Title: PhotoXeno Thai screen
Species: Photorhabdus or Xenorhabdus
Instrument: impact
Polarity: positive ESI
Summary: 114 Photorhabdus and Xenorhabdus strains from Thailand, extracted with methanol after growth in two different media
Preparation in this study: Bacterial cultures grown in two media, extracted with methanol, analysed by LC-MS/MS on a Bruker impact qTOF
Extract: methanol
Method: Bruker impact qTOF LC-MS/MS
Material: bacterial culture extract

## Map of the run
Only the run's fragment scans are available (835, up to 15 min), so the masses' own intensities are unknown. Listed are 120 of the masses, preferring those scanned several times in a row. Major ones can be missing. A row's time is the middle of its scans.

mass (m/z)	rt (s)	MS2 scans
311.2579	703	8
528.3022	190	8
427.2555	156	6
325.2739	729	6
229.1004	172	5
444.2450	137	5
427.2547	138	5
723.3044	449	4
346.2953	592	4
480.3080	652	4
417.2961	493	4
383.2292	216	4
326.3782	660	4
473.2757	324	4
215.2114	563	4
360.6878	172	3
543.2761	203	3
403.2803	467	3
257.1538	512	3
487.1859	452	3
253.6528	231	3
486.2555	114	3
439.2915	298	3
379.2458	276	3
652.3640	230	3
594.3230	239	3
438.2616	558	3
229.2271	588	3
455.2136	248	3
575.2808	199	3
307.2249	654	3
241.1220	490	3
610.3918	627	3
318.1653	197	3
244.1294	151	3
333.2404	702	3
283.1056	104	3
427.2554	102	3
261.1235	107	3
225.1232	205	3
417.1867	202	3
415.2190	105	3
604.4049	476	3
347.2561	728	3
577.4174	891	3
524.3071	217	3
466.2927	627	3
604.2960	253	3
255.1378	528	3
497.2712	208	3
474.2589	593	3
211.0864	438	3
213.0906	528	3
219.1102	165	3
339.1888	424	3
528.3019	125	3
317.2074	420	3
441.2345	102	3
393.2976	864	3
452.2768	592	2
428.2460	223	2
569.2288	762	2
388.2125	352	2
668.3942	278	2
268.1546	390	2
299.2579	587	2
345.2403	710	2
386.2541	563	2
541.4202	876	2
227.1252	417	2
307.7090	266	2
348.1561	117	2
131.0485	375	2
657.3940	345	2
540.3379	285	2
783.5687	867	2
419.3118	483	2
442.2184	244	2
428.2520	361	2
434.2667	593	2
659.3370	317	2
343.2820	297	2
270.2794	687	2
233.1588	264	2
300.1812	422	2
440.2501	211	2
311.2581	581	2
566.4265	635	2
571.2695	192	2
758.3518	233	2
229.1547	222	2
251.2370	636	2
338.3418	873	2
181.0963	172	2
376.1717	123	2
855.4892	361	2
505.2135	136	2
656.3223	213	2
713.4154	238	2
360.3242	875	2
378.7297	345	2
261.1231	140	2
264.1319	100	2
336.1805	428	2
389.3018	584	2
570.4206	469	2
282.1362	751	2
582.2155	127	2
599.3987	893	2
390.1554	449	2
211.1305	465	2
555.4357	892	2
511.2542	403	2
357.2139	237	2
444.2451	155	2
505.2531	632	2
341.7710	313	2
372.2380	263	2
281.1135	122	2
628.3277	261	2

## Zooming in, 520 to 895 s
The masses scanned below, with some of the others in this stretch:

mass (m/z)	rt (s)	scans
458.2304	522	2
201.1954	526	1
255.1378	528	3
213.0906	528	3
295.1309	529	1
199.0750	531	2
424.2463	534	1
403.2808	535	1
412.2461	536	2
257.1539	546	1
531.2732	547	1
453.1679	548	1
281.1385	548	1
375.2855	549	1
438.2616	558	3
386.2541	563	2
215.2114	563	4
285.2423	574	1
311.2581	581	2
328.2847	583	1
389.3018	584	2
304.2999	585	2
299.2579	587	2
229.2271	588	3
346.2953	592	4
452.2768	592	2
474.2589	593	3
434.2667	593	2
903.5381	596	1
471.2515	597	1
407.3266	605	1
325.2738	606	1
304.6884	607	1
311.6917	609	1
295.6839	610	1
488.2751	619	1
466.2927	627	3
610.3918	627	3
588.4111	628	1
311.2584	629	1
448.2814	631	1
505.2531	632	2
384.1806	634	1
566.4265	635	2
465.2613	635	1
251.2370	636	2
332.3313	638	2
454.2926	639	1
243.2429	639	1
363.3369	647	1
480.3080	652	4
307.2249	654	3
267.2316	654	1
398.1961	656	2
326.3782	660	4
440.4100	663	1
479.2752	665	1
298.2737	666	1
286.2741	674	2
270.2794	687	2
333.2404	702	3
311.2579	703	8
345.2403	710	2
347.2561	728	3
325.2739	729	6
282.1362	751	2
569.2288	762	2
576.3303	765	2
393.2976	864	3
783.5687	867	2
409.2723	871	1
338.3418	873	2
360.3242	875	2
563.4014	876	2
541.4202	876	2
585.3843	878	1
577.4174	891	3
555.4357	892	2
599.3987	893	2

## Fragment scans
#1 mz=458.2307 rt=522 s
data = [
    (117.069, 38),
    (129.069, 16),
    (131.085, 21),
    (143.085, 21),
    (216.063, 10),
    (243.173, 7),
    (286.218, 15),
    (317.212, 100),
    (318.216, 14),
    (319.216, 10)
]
Ion formula probably C22H37NO7P+.
Structure candidates for C22H36NO7P [M+H]+, most likely first: 14% NCCOP(=O)(O)OCC(O)COC(=O)CCCCCCCC=CCc1ccccc1 (in silico); 86% none of these
Peak assignments: 117.069 C9H9+; 129.069 C10H9+; 131.085 C10H11+; 143.085 C11H11+; 243.173 C17H23O+; 317.212 C20H29O3+

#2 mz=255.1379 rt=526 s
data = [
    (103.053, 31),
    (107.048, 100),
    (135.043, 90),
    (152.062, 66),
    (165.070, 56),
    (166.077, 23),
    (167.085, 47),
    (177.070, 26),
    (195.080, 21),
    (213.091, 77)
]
Likely calcium adduct ion: CaC14H24Na+.

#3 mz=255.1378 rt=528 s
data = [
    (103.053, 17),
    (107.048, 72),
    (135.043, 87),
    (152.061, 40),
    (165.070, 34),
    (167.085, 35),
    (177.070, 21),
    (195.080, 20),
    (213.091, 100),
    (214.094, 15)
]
Likely calcium adduct ion: CaC14H24Na+.

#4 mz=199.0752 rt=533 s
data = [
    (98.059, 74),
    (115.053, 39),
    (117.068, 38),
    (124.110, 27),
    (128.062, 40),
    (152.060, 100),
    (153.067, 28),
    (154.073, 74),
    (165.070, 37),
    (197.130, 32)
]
Ion formula probably C13H11O2+. This scan alone may not settle the call. Much of the strong signal is not assigned to this ion.

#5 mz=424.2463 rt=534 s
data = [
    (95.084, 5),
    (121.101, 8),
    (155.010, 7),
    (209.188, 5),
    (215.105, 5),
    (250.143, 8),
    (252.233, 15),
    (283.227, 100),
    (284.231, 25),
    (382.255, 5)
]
A weak lead: LPE 14:1, C19H38NO7P, [M+H]+.
Peak assignments: 95.084 C7H11+; 121.101 C9H13+; 209.188 C14H25O+; 252.233 C16H30NO+; 283.227 C17H31O3+

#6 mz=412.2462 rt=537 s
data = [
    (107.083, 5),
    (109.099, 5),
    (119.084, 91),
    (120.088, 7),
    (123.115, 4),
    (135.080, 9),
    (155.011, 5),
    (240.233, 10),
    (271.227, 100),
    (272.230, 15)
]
A weak lead: LPE 13:0, C18H38NO7P, [M+H]+.
Peak assignments: 107.083 C8H11+; 109.099 C8H13+; 119.084 C9H11+; 135.080 C9H11O+; 240.233 C15H30NO+; 271.227 C16H31O3+

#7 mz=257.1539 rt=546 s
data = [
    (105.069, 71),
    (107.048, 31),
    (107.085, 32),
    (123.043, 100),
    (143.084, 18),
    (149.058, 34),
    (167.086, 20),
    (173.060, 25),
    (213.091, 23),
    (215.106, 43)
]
Mass differences fit C3H6 to 215.106. Tentative formulas, best first: C17H21O2+, score 0.42.

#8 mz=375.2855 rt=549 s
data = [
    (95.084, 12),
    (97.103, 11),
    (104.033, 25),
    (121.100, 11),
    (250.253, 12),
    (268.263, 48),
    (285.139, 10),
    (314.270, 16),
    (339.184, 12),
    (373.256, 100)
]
By mass alone: 104.033 C3H6NO3+.

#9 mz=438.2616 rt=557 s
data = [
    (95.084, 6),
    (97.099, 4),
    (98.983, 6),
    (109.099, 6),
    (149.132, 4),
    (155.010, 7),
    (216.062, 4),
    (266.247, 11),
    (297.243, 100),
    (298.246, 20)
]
Ion C20H41NO7P+, likely [M+H]+ of C20H40NO7P; structure open. Class: Glycerophospholipids.
Peak assignments: 95.084 C7H11+; 97.099 C7H13+; 98.983 H4O4P+; 109.099 C8H13+; 149.132 C11H17+; 155.010 C3H8O5P+; 266.247 C17H32NO+; 297.243 C18H33O3+

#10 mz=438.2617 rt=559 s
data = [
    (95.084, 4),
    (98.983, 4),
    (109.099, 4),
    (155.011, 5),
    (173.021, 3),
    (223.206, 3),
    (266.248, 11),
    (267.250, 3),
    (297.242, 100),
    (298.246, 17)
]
Ion C20H41NO7P+, likely [M+H]+ of C20H40NO7P; structure open. Class: Glycerophospholipids.
Peak assignments: 95.084 C7H11+; 266.248 C17H32NO+; 297.242 C18H33O3+

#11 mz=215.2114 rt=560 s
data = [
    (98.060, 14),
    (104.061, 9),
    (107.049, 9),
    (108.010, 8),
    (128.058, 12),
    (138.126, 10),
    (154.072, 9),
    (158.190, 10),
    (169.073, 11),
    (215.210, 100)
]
By mass alone: 158.190 C10H24N+.

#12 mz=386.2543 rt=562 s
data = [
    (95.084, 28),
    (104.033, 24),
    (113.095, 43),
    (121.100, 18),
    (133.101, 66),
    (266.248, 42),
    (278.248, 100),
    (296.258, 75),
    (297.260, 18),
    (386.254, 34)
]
Ion C20H36NO6+, likely [M+H]+ of C20H35NO6; structure open.
Peak assignments: 95.084 C7H11+; 104.033 C3H6NO3+; 113.095 C7H13O+; 121.100 C9H13+; 133.101 C10H13+; 266.248 C17H32NO+; 278.248 C18H32NO+; 296.258 C18H34NO2+ (C2H2O4 lost); 386.254 precursor

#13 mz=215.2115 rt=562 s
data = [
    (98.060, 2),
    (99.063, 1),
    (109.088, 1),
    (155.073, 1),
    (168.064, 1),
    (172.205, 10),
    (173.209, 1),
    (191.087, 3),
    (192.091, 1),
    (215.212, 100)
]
Mass differences fit HNCO to 172.205. By mass alone: 172.205 C11H26N+.

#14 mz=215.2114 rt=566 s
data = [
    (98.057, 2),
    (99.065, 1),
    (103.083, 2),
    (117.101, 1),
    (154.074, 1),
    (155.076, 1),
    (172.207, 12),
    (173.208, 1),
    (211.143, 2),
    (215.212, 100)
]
Mass differences fit HNCO to 172.207. By mass alone: 172.207 C11H26N+, 117.101 C5H13N2O+.

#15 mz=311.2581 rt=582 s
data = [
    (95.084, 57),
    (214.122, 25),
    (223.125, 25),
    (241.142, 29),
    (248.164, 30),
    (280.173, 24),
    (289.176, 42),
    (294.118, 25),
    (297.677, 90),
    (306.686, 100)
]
Ion formula probably C19H35O3+. Another ion of the same compound would help confirm this. Much of the strong signal is not assigned to this ion.

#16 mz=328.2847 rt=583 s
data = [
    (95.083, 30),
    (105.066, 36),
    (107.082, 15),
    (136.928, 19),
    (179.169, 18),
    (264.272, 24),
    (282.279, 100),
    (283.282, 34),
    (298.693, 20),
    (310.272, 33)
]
Ion formula probably C19H38NO3+. Much of the strong signal is not assigned to this ion.

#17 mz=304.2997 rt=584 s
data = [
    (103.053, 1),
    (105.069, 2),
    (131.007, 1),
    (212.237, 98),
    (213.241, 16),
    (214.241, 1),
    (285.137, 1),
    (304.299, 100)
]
[M]+ of C21H38N: Benzododecinium, CCCCCCCCCCCC[N+](C)(C)Cc1ccccc1, or an isomer much like it. Class: Benzene and substituted derivatives.
Peak assignments: 212.237 C14H30N+ (C7H8 lost); 304.299 precursor

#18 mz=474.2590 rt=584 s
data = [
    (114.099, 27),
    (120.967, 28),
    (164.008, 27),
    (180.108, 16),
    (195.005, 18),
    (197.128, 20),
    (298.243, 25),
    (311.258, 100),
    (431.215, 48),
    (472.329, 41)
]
A weak lead: LPE 16:1, C21H42NO7P, [M+Na]+. This scan alone may not settle the call.
Peak assignments: 120.967 C2H2O4P+; 311.258 C19H35O3+; 431.215 C19H37NaO7P+ (C2H5N lost)

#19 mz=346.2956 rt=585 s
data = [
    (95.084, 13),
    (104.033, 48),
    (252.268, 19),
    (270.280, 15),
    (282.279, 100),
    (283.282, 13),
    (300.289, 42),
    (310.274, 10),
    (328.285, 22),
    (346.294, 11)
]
Ion formula probably C19H40NO4+. This scan alone may not settle the call.
Peak assignments: 95.084 C7H11+; 104.033 C3H6NO3+; 252.268 C17H34N+ (C2H6O4 lost); 270.280 C17H36NO+ (C2H4O3 lost); 282.279 C18H36NO+ (CH2O2 + H2O lost); 300.289 C18H38NO2+ (CH2O2 lost); 310.274 C19H36NO2+ (2 H2O lost); 328.285 C19H38NO3+ (H2O lost); 346.294 precursor

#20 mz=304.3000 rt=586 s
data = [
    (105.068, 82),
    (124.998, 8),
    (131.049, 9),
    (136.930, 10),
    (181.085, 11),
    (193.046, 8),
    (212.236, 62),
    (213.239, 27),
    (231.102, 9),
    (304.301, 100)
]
Ion formula probably C21H38N+.
Peak assignments: 105.068 C8H9+; 212.236 C14H30N+ (C7H8 lost); 304.301 precursor

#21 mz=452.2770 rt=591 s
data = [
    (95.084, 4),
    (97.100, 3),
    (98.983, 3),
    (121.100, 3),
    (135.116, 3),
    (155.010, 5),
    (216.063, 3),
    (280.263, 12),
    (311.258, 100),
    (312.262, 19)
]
Appears at about the same time as scan 18, and together they fit one molecule, C21H42NO7P, as [M+Na]+ there and [M+H]+ here. [M+H]+ of LPE 16:1, C21H42NO7P.
Peak assignments: 280.263 C18H34NO+; 311.258 C19H35O3+

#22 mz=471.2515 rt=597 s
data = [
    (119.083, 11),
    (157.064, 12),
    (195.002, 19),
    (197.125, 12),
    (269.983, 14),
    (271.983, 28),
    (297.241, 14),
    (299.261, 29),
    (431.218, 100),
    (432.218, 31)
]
No annotation.

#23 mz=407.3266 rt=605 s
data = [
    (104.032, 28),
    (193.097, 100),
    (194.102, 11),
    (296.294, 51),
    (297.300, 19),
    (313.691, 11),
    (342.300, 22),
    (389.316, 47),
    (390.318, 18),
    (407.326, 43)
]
Mass differences fit H2O to 389.316. Tentative formulas, best first: C24H43N2O3+, score 0.78. Top candidate: [M+H]+ of C24H42N2O3. Under C24H43N2O3+: fragments: 389.316 C24H41N2O2+, 342.300 C20H40NO3+, 296.294 C19H38NO+, 193.097 C10H13N2O2+, 104.032 C3H6NO3+.

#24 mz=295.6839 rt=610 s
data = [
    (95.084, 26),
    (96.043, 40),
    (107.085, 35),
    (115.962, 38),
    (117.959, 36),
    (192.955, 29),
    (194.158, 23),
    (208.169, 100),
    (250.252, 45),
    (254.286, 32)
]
Not annotated.

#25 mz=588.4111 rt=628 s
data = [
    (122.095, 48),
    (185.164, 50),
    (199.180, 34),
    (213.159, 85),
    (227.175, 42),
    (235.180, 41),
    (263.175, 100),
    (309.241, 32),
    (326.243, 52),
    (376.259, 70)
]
Ion formula probably C30H55N5NaO5+. Another ion of the same compound would help confirm this.
Peak assignments: 185.164 C10H21N2O+; 199.180 C11H23N2O+; 235.180 C14H23N2O+

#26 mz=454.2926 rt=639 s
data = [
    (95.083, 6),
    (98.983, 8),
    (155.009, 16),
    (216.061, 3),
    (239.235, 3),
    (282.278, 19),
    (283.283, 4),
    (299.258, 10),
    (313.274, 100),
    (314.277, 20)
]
Level 3: C21H44NO7P | [M+H]+ | LPE 16:0 or isomer. Branching and the place of the chain on the backbone are not determined. Belongs to lysophosphatidylethanolamine.
Peak assignments: 95.083 C7H11+; 155.009 C3H8O5P+; 216.061 C5H15NO6P+; 239.235 C16H31O+; 282.278 C18H36NO+; 313.274 C19H37O3+

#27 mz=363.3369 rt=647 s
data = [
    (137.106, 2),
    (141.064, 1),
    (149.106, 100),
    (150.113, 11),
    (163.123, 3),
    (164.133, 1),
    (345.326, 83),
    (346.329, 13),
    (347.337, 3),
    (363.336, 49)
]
Ion C23H43N2O+, likely [M+H]+ of C23H42N2O; structure open.
Peak assignments: 149.106 C9H13N2+; 345.326 C23H41N2+ (H2O lost); 363.336 precursor

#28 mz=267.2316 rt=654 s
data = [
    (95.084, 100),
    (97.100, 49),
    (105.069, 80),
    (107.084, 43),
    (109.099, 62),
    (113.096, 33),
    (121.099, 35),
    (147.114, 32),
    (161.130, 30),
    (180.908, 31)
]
Ion formula probably C17H31O2+.
Peak assignments: 95.084 C7H11+; 97.100 C7H13+; 105.069 C8H9+; 107.084 C8H11+; 109.099 C8H13+; 113.096 C7H13O+; 121.099 C9H13+

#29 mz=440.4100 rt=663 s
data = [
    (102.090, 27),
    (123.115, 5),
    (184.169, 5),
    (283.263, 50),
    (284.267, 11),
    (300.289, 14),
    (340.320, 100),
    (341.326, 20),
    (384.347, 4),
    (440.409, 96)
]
Ion C27H54NO3+, likely [M+H]+ of C27H53NO3; structure open.
Structure candidates for C27H53NO3 [M+H]+, most likely first: 20% CCCCCCCCCCCCCCCC(=O)OCCN1C(C)(C)CC(O)CC1(C)C (in silico); 80% none of these
Peak assignments: 102.090 C5H12NO+; 123.115 C9H15+; 184.169 C11H22NO+; 283.263 C18H35O2+; 300.289 C18H38NO2+; 340.320 C21H42NO2+; 384.347 C23H46NO3+ (C4H8 lost); 440.409 precursor

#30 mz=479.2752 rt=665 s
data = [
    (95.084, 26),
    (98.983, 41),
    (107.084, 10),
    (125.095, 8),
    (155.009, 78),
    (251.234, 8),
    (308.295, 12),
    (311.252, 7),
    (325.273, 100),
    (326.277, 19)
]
Composition C23H44O8P+; not identified further. Class: Glycerophospholipids.
Peak assignments: 95.084 C7H11+; 98.983 H4O4P+; 107.084 C8H11+; 125.095 C8H13O+; 155.009 C3H8O5P+; 251.234 C17H31O+; 325.273 C20H37O3+

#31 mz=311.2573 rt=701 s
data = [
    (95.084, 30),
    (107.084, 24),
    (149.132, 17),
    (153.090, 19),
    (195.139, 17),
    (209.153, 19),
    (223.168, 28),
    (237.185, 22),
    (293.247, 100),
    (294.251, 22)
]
Level 3: related to the [M+H-H2O]+ ion of Lactobacillic acid, CCCCCCC1CC1CCCCCCCCCC(=O)O, with +O2 (+31.9898 Da). That gives C19H35O3+. The link is tentative.
Peak assignments: 95.084 C7H11+; 107.084 C8H11+; 149.132 C11H17+; 153.090 C9H13O2+; 209.153 C13H21O2+; 223.168 C14H23O2+ (C5H12O lost); 237.185 C15H25O2+ (C4H10O lost); 293.247 C19H33O2+ (H2O lost)

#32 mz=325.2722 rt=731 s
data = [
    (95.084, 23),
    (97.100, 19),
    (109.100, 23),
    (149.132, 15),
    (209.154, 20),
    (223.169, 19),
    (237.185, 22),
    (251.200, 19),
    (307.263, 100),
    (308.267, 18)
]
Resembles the [M+H-H2O]+ spectrum of Lactobacillic acid (CCCCCCC1CC1CCCCCCCCCC(=O)O, m/z 279.2682); the precursor differs by +CH2O2. That gives C20H37O3+. The scaffold is a hypothesis.
Peak assignments: 95.084 C7H11+; 97.100 C7H13+; 109.100 C8H13+; 149.132 C11H17+; 209.154 C13H21O2+; 223.169 C14H23O2+; 237.185 C15H25O2+ (C5H12O lost); 251.200 C16H27O2+ (C4H10O lost); 307.263 C20H35O2+ (H2O lost)

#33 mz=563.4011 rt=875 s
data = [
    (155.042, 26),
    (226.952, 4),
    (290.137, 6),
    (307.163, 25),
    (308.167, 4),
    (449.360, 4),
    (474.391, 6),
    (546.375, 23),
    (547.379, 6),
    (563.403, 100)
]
Ion formula probably C30H56N2NaO6+.
Structure candidates for C30H56N2O6 [M+Na]+, most likely first: 13% CCCCCCCCCCCCCCCC(=O)OC(CCCCCCC)CC(=O)NC(CC(N)=O)C(=O)O (in silico); 87% none of these
Peak assignments: 155.042 C4H8N2NaO3+; 546.375 C30H53NNaO6+ (NH3 lost)

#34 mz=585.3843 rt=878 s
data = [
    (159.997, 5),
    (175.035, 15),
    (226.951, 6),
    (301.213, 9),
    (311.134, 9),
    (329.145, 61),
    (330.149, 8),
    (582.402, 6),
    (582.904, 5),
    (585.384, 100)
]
Tentative formulas, best first: C32H54N2NaO6+, score 0.12.

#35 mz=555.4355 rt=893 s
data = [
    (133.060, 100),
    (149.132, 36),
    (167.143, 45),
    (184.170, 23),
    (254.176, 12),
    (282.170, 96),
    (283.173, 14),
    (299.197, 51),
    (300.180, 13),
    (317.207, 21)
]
Ion C31H59N2O6+, likely [M+H]+ of C31H58N2O6; structure open. Class: Carboxylic acids and derivatives.
Structure candidates for C31H58N2O6 [M+H]+, most likely first: 15% CCCCCCCCCCCCCCCC(=O)OC(CCCCCCCC)CC(=O)NC(CC(N)=O)C(=O)O (in silico); 85% none of these
Peak assignments: 133.060 C4H9N2O3+; 149.132 C11H17+; 167.143 C11H19O+; 184.170 C11H22NO+; 282.170 C15H24NO4+; 300.180 C15H26NO5+; 317.207 C15H29N2O5+

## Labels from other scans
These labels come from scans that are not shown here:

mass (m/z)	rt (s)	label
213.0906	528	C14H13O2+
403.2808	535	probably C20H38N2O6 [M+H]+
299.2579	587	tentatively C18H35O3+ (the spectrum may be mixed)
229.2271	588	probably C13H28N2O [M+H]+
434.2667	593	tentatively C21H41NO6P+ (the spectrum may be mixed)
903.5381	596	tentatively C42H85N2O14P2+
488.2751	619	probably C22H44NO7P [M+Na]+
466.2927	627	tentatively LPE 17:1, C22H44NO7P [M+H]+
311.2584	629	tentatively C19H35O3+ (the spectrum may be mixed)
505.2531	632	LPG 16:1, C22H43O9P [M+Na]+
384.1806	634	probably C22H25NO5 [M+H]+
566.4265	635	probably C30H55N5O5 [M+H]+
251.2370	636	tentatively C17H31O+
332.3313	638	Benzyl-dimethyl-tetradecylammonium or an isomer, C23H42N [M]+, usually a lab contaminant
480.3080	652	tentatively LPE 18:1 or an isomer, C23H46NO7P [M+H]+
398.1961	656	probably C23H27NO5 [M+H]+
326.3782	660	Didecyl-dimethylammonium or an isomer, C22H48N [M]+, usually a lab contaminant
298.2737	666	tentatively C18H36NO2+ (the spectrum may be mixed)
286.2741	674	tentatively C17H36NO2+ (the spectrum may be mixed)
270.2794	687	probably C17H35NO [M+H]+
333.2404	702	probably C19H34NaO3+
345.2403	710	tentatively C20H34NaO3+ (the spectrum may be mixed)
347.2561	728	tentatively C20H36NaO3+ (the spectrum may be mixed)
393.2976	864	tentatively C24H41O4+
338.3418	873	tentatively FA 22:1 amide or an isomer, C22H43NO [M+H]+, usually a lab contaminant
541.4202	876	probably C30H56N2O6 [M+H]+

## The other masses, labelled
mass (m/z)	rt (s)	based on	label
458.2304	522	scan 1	tentatively C22H37NO7P+
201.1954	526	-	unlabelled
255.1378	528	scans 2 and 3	probably a calcium adduct ion
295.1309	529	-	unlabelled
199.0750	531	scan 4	tentatively C13H11O2+ (the spectrum may be mixed)
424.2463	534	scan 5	tentatively LPE 14:1, C19H38NO7P [M+H]+
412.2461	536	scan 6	tentatively LPE 13:0, C18H38NO7P [M+H]+, often an added standard
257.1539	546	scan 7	unlabelled
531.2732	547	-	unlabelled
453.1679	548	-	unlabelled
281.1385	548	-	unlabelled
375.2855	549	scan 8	unlabelled
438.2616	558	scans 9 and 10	probably C20H40NO7P [M+H]+
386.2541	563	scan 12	probably C20H35NO6 [M+H]+
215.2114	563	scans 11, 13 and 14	unlabelled
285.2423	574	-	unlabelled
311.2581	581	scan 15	tentatively C19H35O3+ (the spectrum may be mixed)
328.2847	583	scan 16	tentatively C19H38NO3+ (the spectrum may be mixed)
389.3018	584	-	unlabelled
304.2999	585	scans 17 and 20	Benzododecinium or an isomer, C21H38N [M]+, usually a lab contaminant
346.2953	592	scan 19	tentatively C19H40NO4+
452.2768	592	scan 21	LPE 16:1, C21H42NO7P [M+H]+
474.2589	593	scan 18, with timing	probably [M+Na]+ of the molecule that gives 452.2768 (LPE 16:1)
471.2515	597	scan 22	unlabelled
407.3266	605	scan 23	unlabelled
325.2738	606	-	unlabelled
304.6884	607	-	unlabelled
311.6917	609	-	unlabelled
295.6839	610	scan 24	unlabelled
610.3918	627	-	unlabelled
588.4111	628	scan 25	tentatively C30H55N5NaO5+
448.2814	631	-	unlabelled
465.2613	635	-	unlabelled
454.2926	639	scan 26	tentatively LPE 16:0 or an isomer, C21H44NO7P [M+H]+
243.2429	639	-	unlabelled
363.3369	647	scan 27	probably C23H42N2O [M+H]+
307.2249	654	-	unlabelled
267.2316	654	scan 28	tentatively C17H31O2+
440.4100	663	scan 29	probably C27H53NO3 [M+H]+
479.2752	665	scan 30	C23H44O8P+
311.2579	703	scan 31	C19H35O3+
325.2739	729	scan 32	C20H37O3+
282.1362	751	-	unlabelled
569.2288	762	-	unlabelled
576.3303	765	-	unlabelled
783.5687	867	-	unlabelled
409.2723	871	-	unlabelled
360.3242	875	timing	probably [M+Na]+ of the molecule that gives 338.3418 (tentatively FA 22:1 amide or an isomer), usually a lab contaminant
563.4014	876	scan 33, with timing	probably [M+Na]+ of the molecule that gives 541.4202 (C30H56N2O6)
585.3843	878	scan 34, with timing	probably [M+2Na-H]+ of the molecule that gives 541.4202 (C30H56N2O6)
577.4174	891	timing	probably [M+Na]+ of the molecule that gives 555.4357 (C31H58N2O6)
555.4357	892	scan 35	probably C31H58N2O6 [M+H]+
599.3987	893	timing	probably [M+2Na-H]+ of the molecule that gives 555.4357 (C31H58N2O6)

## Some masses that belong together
- At 592 s, 2 masses probably come from one molecule, LPE 16:1 (C21H42NO7P): 452.2768 [M+H]+ and 474.2589 [M+Na]+.
- At 873 s, 2 masses probably come from one molecule, tentatively FA 22:1 amide or an isomer (C22H43NO), usually a lab contaminant: 338.3418 [M+H]+ and 360.3242 [M+Na]+.
- At 876 s, 3 masses probably come from one molecule, C30H56N2O6: 541.4202 [M+H]+, 563.4014 [M+Na]+ and 585.3843 [M+2Na-H]+.
- At 892 s, 3 masses probably come from one molecule, C31H58N2O6: 555.4357 [M+H]+, 577.4174 [M+Na]+ and 599.3987 [M+2Na-H]+.